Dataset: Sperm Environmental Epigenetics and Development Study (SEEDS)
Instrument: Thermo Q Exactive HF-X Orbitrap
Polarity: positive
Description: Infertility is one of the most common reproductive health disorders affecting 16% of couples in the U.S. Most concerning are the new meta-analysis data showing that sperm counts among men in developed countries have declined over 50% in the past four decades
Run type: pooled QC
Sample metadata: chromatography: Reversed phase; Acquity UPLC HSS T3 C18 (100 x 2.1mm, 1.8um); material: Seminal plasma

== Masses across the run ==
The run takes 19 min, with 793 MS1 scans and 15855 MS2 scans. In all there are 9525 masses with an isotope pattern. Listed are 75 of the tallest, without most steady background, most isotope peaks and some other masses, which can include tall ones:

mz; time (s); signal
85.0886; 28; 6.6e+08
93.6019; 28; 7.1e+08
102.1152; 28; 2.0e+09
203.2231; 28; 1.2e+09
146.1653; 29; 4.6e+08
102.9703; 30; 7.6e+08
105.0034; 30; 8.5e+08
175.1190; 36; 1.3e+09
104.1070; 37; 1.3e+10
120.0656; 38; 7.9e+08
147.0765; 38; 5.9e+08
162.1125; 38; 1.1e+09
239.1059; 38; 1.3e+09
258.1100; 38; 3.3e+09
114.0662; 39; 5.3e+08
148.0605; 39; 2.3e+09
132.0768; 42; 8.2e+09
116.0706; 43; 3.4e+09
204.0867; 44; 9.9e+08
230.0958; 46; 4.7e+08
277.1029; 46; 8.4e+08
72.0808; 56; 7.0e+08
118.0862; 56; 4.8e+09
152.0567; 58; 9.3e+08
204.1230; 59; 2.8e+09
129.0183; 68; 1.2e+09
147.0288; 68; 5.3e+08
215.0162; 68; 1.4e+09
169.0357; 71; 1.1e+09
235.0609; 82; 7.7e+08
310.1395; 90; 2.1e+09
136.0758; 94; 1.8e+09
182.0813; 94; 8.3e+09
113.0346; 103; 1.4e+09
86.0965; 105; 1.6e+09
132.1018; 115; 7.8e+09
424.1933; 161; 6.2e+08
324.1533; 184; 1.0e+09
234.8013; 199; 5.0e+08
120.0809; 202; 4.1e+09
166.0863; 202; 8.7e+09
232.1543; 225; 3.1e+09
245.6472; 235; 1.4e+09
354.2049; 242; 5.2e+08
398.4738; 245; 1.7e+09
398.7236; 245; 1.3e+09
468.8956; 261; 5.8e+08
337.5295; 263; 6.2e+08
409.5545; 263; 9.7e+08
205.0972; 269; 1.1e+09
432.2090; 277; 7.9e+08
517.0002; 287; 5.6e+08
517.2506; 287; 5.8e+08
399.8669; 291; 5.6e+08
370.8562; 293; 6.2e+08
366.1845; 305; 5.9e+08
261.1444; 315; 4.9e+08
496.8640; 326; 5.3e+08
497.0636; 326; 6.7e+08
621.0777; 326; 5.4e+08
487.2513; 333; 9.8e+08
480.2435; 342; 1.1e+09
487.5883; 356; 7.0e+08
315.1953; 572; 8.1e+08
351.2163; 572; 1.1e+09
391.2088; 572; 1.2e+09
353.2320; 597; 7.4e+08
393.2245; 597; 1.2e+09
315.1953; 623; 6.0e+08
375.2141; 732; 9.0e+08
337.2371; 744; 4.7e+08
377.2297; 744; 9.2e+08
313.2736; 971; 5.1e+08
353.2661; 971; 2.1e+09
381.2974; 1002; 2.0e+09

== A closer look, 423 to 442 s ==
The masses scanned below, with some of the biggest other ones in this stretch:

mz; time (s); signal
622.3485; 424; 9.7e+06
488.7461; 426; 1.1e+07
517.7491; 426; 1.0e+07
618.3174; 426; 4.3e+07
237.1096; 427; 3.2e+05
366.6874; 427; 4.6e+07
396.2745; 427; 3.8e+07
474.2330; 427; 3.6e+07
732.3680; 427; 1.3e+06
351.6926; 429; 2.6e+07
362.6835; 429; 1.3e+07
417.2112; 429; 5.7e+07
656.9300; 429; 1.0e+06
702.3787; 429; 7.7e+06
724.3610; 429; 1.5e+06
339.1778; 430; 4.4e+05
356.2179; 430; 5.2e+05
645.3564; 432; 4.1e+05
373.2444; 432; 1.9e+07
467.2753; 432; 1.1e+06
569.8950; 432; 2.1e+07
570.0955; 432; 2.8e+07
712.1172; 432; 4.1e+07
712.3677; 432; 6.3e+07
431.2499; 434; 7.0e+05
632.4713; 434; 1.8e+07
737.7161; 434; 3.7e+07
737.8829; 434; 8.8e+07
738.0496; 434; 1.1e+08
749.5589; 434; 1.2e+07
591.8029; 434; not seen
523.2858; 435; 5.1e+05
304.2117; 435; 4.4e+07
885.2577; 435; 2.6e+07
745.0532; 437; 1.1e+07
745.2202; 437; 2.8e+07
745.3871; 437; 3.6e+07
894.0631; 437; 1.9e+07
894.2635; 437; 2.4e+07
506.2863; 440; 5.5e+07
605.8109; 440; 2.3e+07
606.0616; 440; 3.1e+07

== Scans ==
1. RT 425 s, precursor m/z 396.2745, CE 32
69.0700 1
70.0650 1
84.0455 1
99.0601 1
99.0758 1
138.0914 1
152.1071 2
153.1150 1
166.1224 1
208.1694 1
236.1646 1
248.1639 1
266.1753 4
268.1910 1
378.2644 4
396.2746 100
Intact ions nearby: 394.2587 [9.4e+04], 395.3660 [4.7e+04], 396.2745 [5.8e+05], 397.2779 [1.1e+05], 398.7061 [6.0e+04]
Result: Composition C22H38NO5+; not identified further.
Peak formulas, by exact mass:
69.0700 C5H9+
70.0650 C4H8N+
138.0914 C8H12NO+
152.1071 C9H14NO+
166.1224 C10H16NO+
208.1694 C13H22NO+ loss of C9H16O4
236.1646 C14H22NO2+ loss of C8H16O3
248.1639 C15H22NO2+ loss of C7H16O3
266.1753 C15H24NO3+ loss of C7H14O2
268.1910 C15H26NO3+ loss of C7H12O2
378.2644 C22H36NO4+ loss of H2O
396.2746 C22H38NO5+ precursor

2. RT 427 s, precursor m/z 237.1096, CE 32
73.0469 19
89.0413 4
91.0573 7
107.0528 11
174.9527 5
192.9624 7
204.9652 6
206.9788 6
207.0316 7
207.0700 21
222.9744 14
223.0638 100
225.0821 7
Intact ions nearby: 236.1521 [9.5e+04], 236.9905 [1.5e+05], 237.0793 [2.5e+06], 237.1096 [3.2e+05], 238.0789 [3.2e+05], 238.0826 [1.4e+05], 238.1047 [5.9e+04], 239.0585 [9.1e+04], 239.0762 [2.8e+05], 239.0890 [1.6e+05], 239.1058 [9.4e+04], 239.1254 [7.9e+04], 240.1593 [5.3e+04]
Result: Likely siloxane background ion. The spectrum may be mixed.

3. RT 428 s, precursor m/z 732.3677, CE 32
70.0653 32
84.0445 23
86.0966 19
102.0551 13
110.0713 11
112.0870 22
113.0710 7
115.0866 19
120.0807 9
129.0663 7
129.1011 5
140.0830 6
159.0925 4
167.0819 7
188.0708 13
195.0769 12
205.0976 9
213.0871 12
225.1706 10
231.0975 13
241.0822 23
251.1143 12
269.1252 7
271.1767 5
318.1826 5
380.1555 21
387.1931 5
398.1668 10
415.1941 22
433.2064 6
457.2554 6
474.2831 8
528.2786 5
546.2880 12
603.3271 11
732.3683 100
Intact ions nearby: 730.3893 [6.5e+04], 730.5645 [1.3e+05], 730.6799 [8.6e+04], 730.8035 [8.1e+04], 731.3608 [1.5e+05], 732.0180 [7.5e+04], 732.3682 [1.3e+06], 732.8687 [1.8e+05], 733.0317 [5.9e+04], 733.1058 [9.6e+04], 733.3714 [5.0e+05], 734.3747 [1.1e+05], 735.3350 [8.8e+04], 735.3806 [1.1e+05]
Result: Mass differences fit C5H7NO3 to 603.3271. By mass alone: 167.0819 C8H11N2O2+, 129.0663 C5H9N2O2+, 120.0807 C8H10N+, 115.0866 C5H11N2O+, 113.0710 C5H9N2O+, 112.0870 C5H10N3+, 110.0713 C5H8N3+, 102.0551 C4H8NO2+, 86.0966 C5H12N+, 84.0445 C4H6NO+, 70.0653 C4H8N+.

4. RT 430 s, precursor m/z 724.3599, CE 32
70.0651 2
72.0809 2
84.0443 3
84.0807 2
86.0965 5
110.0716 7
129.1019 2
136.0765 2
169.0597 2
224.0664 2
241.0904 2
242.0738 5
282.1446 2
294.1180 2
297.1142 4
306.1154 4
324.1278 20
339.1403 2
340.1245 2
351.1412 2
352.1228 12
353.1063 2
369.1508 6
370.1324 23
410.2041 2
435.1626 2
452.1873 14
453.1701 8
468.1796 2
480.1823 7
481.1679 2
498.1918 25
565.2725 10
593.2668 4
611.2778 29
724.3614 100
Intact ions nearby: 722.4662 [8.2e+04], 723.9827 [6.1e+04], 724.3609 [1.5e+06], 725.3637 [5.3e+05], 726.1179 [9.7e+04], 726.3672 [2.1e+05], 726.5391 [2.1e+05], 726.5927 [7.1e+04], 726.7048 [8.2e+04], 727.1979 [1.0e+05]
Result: Likely formula C29H51N9O11 ([M+Na]+, ion C29H51N9NaO11+). Another ion of the same compound would help confirm this.
Peak formulas, by exact mass:
70.0651 C4H8N+
72.0809 C4H10N+
84.0443 C4H6NO+
84.0807 C5H10N+
86.0965 C5H12N+
110.0716 C5H8N3+
129.1019 C6H13N2O+
136.0765 C8H10NO+
241.0904 C7H14N4NaO4+
468.1796 C13H26N9O10+
480.1823 C17H27N7NaO8+
724.3614 C29H51N9NaO11+ precursor

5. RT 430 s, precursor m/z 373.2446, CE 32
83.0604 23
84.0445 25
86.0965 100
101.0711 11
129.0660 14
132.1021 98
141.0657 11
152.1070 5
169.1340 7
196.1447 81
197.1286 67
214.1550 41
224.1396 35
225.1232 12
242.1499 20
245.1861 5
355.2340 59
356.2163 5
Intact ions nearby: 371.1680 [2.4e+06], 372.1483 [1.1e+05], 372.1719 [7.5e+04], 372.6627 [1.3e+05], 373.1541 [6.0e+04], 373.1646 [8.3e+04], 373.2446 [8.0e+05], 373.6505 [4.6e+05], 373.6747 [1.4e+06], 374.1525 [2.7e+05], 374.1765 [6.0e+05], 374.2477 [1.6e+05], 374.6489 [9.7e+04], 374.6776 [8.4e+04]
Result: Likely formula C17H32N4O5 ([M+H]+, ion C17H33N4O5+). Class: Carboxylic acids and derivatives. The spectrum may be mixed.
Peak formulas, by exact mass:
83.0604 C4H7N2+
84.0445 C4H6NO+
86.0965 C5H12N+
101.0711 C4H9N2O+
129.0660 C5H9N2O2+
132.1021 C6H14NO2+
141.0657 C6H9N2O2+
152.1070 C9H14NO+
169.1340 C9H17N2O+
196.1447 C10H18N3O+ loss of C7H15NO4
197.1286 C10H17N2O2+ loss of C7H16N2O3
214.1550 C10H20N3O2+ loss of C7H13NO3
224.1396 C11H18N3O2+ loss of C6H15NO3
225.1232 C11H17N2O3+ loss of C6H16N2O2
242.1499 C11H20N3O3+ loss of C6H13NO2
245.1861 C12H25N2O3+ loss of C5H8N2O2
355.2340 C17H31N4O4+ loss of H2O
Candidates for C17H32N4O5 [M+H]+, with the chance of each:
0.13 Gln-Ile-Leu, CCC(C)C(NC(=O)C(N)CCC(N)=O)C(=O)NC(CC(C)C)C(=O)O
0.12 Gln-Leu-Leu, CC(C)CC(NC(=O)C(CC(C)C)NC(=O)C(N)CCC(N)=O)C(=O)O
0.08 Gln-Leu-Ile, CCC(C)C(NC(=O)C(CC(C)C)NC(=O)C(N)CCC(N)=O)C(=O)O
0.06 Gln-Ile-Ile, CCC(C)C(NC(=O)C(NC(=O)C(N)CCC(N)=O)C(C)CC)C(=O)O
0.61 something else

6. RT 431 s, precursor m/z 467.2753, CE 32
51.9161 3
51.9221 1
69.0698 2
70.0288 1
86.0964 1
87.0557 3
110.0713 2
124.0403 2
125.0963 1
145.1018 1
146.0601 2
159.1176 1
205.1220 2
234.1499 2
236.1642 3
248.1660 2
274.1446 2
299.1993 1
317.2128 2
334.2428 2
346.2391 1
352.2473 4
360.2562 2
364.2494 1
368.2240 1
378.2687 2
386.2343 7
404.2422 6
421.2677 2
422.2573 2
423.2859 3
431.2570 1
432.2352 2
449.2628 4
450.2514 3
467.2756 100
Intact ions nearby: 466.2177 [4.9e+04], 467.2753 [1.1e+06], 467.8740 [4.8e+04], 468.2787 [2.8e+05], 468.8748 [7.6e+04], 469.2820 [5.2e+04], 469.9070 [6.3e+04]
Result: Best ion formula, uncertain: C24H39N2O7+.
Peak formulas, by exact mass:
69.0698 C5H9+
70.0288 C3H4NO+
86.0964 C5H12N+
87.0557 C3H7N2O+
124.0403 C6H6NO2+
125.0963 C8H13O+
145.1018 C11H13+
146.0601 C9H8NO+
159.1176 C12H15+
205.1220 C13H17O2+
234.1499 C14H20NO2+
236.1642 C14H22NO2+
274.1446 C16H20NO3+ loss of C8H19NO4
346.2391 C21H32NO3+ loss of C3H7NO4
352.2473 C20H34NO4+ loss of C4H5NO3
364.2494 C21H34NO4+ loss of C3H5NO3
386.2343 C23H32NO4+
404.2422 C23H34NO5+ loss of CH5NO2
423.2859 C23H39N2O5+ loss of CO2
467.2756 C24H39N2O7+ precursor

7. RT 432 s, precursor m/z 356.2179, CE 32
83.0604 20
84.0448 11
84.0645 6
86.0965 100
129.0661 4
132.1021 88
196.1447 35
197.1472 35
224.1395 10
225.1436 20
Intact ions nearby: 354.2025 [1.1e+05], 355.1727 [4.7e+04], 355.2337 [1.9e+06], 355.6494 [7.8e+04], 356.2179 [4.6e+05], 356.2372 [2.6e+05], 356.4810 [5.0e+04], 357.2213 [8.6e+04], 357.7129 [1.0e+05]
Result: Best ion formula, uncertain: C17H30N3O5+.
Peak formulas, by exact mass:
83.0604 C4H7N2+
84.0448 C4H6NO+
86.0965 C5H12N+
129.0661 C5H9N2O2+
132.1021 C6H14NO2+
196.1447 C10H18N3O+ loss of C7H12O4
224.1395 C11H18N3O2+ loss of C6H12O3

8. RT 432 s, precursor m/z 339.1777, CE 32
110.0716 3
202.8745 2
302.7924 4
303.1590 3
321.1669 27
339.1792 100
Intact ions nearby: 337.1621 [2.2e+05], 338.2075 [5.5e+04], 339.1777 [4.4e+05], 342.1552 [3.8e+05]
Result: Best ion formula, uncertain: C16H28NaO6+. A better scan would help confirm this.
Peak formulas, by exact mass:
321.1669 C16H26NaO5+ loss of H2O
339.1792 C16H28NaO6+ precursor

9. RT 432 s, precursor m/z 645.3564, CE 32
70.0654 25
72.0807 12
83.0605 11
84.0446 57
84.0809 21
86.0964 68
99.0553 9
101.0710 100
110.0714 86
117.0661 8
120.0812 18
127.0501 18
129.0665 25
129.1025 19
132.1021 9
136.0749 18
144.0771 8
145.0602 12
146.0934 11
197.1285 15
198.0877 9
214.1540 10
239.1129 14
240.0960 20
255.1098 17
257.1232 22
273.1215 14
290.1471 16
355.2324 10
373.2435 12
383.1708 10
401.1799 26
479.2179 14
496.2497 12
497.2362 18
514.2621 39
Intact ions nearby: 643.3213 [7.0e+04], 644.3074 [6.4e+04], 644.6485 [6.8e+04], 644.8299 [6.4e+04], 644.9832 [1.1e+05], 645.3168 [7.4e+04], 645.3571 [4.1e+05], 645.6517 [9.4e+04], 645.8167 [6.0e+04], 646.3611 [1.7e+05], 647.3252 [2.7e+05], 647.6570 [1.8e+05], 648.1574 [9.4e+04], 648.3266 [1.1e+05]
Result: By mass alone: 144.0771 C5H10N3O2+, 132.1021 C6H14NO2+, 129.1025 C6H13N2O+, 129.0665 C5H9N2O2+, 127.0501 C5H7N2O2+, 120.0812 C8H10N+, 117.0661 C4H9N2O2+, 110.0714 C5H8N3+, 101.0710 C4H9N2O+, 99.0553 C4H7N2O+, 86.0964 C5H12N+, 84.0809 C5H10N+, 84.0446 C4H6NO+, 83.0605 C4H7N2+, 72.0807 C4H10N+, 70.0654 C4H8N+. The spectrum may be mixed.

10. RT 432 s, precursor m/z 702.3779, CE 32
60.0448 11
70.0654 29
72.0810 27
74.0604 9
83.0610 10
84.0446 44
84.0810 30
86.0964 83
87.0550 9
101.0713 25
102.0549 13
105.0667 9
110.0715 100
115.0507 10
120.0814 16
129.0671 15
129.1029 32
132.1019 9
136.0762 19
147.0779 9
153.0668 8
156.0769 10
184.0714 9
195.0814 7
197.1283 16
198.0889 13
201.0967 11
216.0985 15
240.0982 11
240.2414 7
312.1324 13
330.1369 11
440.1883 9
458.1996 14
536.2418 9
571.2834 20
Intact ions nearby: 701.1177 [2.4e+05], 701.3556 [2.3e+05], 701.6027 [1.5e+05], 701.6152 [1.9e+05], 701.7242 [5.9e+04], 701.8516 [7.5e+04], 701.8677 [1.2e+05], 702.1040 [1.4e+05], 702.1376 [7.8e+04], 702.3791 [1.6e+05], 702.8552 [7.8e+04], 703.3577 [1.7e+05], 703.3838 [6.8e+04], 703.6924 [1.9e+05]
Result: Comes out with scan 4, and together they fit one molecule, C29H51N9O11, as [M+Na]+ there and [M+H]+ here. That would make the ion C29H52N9O11+.
Peak formulas, by exact mass:
60.0448 C2H6NO+
70.0654 C4H8N+
72.0810 C4H10N+
74.0604 C3H8NO+
83.0610 C4H7N2+
84.0446 C4H6NO+
84.0810 C5H10N+
86.0964 C5H12N+
87.0550 C3H7N2O+
101.0713 C4H9N2O+
102.0549 C4H8NO2+
105.0667 C3H9N2O2+
110.0715 C5H8N3+
115.0507 C4H7N2O2+
120.0814 C8H10N+
129.1029 C6H13N2O+
132.1019 C6H14NO2+
136.0762 C8H10NO+
153.0668 C7H9N2O2+
156.0769 C6H10N3O2+
184.0714 C7H10N3O3+
195.0814 C14H11O+
197.1283 C10H17N2O2+
198.0889 C10H14O4+•
240.0982 C10H14N3O4+
312.1324 C13H14N9O+
330.1369 C7H20N7O8+
458.1996 C17H28N7O8+
536.2418 C18H34N9O10+ loss of C11H18O
571.2834 C23H39N8O9+ loss of C6H13NO2

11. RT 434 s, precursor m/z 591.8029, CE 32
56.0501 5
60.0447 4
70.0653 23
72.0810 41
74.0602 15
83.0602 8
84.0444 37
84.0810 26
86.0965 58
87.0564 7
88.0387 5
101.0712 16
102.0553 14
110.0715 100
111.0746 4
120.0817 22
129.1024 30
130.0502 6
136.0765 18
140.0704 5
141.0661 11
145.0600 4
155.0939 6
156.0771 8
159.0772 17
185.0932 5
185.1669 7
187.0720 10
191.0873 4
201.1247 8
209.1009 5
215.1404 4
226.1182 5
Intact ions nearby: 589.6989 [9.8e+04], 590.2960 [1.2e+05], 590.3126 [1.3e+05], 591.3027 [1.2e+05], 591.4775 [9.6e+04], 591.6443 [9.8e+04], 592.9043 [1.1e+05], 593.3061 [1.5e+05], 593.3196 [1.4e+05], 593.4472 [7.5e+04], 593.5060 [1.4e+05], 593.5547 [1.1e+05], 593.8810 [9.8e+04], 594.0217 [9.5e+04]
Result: By mass alone: 156.0771 C6H10N3O2+, 141.0661 C6H9N2O2+, 140.0704 C7H10NO2+, 130.0502 C5H8NO3+, 129.1024 C6H13N2O+, 110.0715 C5H8N3+, 102.0553 C4H8NO2+, 101.0712 C4H9N2O+, 86.0965 C5H12N+, 84.0810 C5H10N+, 84.0444 C4H6NO+, 83.0602 C4H7N2+, 74.0602 C3H8NO+, 72.0810 C4H10N+, 70.0653 C4H8N+.

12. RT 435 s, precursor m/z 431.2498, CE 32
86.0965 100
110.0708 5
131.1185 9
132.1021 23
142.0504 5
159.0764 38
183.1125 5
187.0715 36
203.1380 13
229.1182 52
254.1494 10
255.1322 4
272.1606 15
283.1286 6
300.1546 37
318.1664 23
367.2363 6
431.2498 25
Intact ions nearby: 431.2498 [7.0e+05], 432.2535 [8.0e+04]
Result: Likely formula C19H34N4O7 ([M+H]+, ion C19H35N4O7+).
Peak formulas, by exact mass:
86.0965 C5H12N+
110.0708 C5H8N3+
131.1185 C6H15N2O+
132.1021 C6H14NO2+
142.0504 C6H8NO3+
159.0764 C6H11N2O3+
183.1125 C9H15N2O2+
187.0715 C7H11N2O4+
229.1182 C10H17N2O4+
254.1494 C12H20N3O3+ loss of C7H15NO4
272.1606 C12H22N3O4+ loss of C7H13NO3
283.1286 C13H19N2O5+ loss of C6H16N2O2
300.1546 C13H22N3O5+ loss of C6H13NO2
318.1664 C13H24N3O6+ loss of C6H11NO
431.2498 C19H35N4O7+ precursor

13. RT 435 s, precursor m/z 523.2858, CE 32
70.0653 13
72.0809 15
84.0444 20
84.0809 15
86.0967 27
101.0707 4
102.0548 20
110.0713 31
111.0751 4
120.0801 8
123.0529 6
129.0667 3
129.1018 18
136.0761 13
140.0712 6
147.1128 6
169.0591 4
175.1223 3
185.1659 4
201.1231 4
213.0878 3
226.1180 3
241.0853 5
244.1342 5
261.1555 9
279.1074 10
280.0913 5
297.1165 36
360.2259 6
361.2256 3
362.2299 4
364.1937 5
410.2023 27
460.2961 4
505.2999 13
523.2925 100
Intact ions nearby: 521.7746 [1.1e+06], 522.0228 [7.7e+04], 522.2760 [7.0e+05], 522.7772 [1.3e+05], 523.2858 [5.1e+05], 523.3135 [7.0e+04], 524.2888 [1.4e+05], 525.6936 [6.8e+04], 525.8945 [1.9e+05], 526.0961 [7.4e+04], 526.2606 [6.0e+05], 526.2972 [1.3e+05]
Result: By mass alone: 147.1128 C6H15N2O2+, 140.0712 C7H10NO2+, 136.0761 C8H10NO+, 110.0713 C5H8N3+, 102.0548 C4H8NO2+, 101.0707 C4H9N2O+, 86.0967 C5H12N+, 84.0809 C5H10N+, 84.0444 C4H6NO+, 72.0809 C4H10N+, 70.0653 C4H8N+.

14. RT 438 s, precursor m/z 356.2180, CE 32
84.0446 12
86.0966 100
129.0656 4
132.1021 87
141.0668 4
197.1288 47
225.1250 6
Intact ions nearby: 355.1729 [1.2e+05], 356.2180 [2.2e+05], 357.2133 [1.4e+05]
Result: Composition C17H30N3O5+; not identified further.
Peak formulas, by exact mass:
84.0446 C4H6NO+
86.0966 C5H12N+
129.0656 C5H9N2O2+
132.1021 C6H14NO2+
141.0668 C6H9N2O2+
197.1288 C10H17N2O2+ loss of C7H13NO3

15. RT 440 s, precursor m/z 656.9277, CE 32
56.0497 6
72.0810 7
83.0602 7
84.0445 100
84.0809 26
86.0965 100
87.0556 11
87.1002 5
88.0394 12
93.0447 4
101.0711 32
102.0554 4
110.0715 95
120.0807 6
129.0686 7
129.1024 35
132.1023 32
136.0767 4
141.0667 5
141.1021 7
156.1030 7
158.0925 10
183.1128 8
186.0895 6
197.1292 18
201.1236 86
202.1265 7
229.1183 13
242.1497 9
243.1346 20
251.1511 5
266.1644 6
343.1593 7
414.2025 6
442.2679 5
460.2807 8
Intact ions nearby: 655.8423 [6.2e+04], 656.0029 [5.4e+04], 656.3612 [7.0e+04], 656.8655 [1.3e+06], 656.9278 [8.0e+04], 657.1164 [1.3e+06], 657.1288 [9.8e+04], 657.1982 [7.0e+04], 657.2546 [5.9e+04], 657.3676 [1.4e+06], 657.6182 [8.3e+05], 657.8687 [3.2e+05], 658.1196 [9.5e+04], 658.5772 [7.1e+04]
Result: By mass alone: 158.0925 C6H12N3O2+, 141.1021 C7H13N2O+, 132.1023 C6H14NO2+, 129.1024 C6H13N2O+, 120.0807 C8H10N+, 110.0715 C5H8N3+, 101.0711 C4H9N2O+, 88.0394 C3H6NO2+, 87.0556 C3H7N2O+, 86.0965 C5H12N+, 84.0809 C5H10N+, 84.0445 C4H6NO+, 83.0602 C4H7N2+, 72.0810 C4H10N+, 56.0497 C3H6N+. The spectrum may be mixed.

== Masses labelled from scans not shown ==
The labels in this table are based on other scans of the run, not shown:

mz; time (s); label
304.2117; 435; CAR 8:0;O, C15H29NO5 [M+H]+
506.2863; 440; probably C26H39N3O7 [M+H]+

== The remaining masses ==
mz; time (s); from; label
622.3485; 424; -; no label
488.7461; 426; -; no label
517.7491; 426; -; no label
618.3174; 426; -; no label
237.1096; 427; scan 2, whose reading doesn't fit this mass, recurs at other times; no label (perhaps background, or a peak's tail)
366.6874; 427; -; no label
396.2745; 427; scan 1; C22H38NO5+
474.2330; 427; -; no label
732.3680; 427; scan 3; no label
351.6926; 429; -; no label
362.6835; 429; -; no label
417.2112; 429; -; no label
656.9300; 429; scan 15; no label
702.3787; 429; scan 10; probably C29H51N9O11 [M+H]+ (the spectrum may be mixed)
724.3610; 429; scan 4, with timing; probably [M+Na]+ of the molecule that gives 702.3787 (C29H51N9O11)
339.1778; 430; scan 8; tentatively C16H28NaO6+
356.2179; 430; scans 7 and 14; tentatively C17H30N3O5+
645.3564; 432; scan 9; no label
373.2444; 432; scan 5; probably C17H32N4O5 [M+H]+ (the spectrum may be mixed)
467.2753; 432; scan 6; tentatively C24H39N2O7+
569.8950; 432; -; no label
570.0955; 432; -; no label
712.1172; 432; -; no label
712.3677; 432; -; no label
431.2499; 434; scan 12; probably C19H34N4O7 [M+H]+
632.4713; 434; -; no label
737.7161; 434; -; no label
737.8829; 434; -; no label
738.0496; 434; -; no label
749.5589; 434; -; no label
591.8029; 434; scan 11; no label
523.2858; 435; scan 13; no label
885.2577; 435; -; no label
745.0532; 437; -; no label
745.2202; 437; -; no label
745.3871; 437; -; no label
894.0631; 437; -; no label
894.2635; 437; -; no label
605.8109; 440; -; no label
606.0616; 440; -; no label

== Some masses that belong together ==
- At 429 s, 2 masses probably come from one molecule, C29H51N9O11: 702.3787 [M+H]+ and 724.3610 [M+Na]+.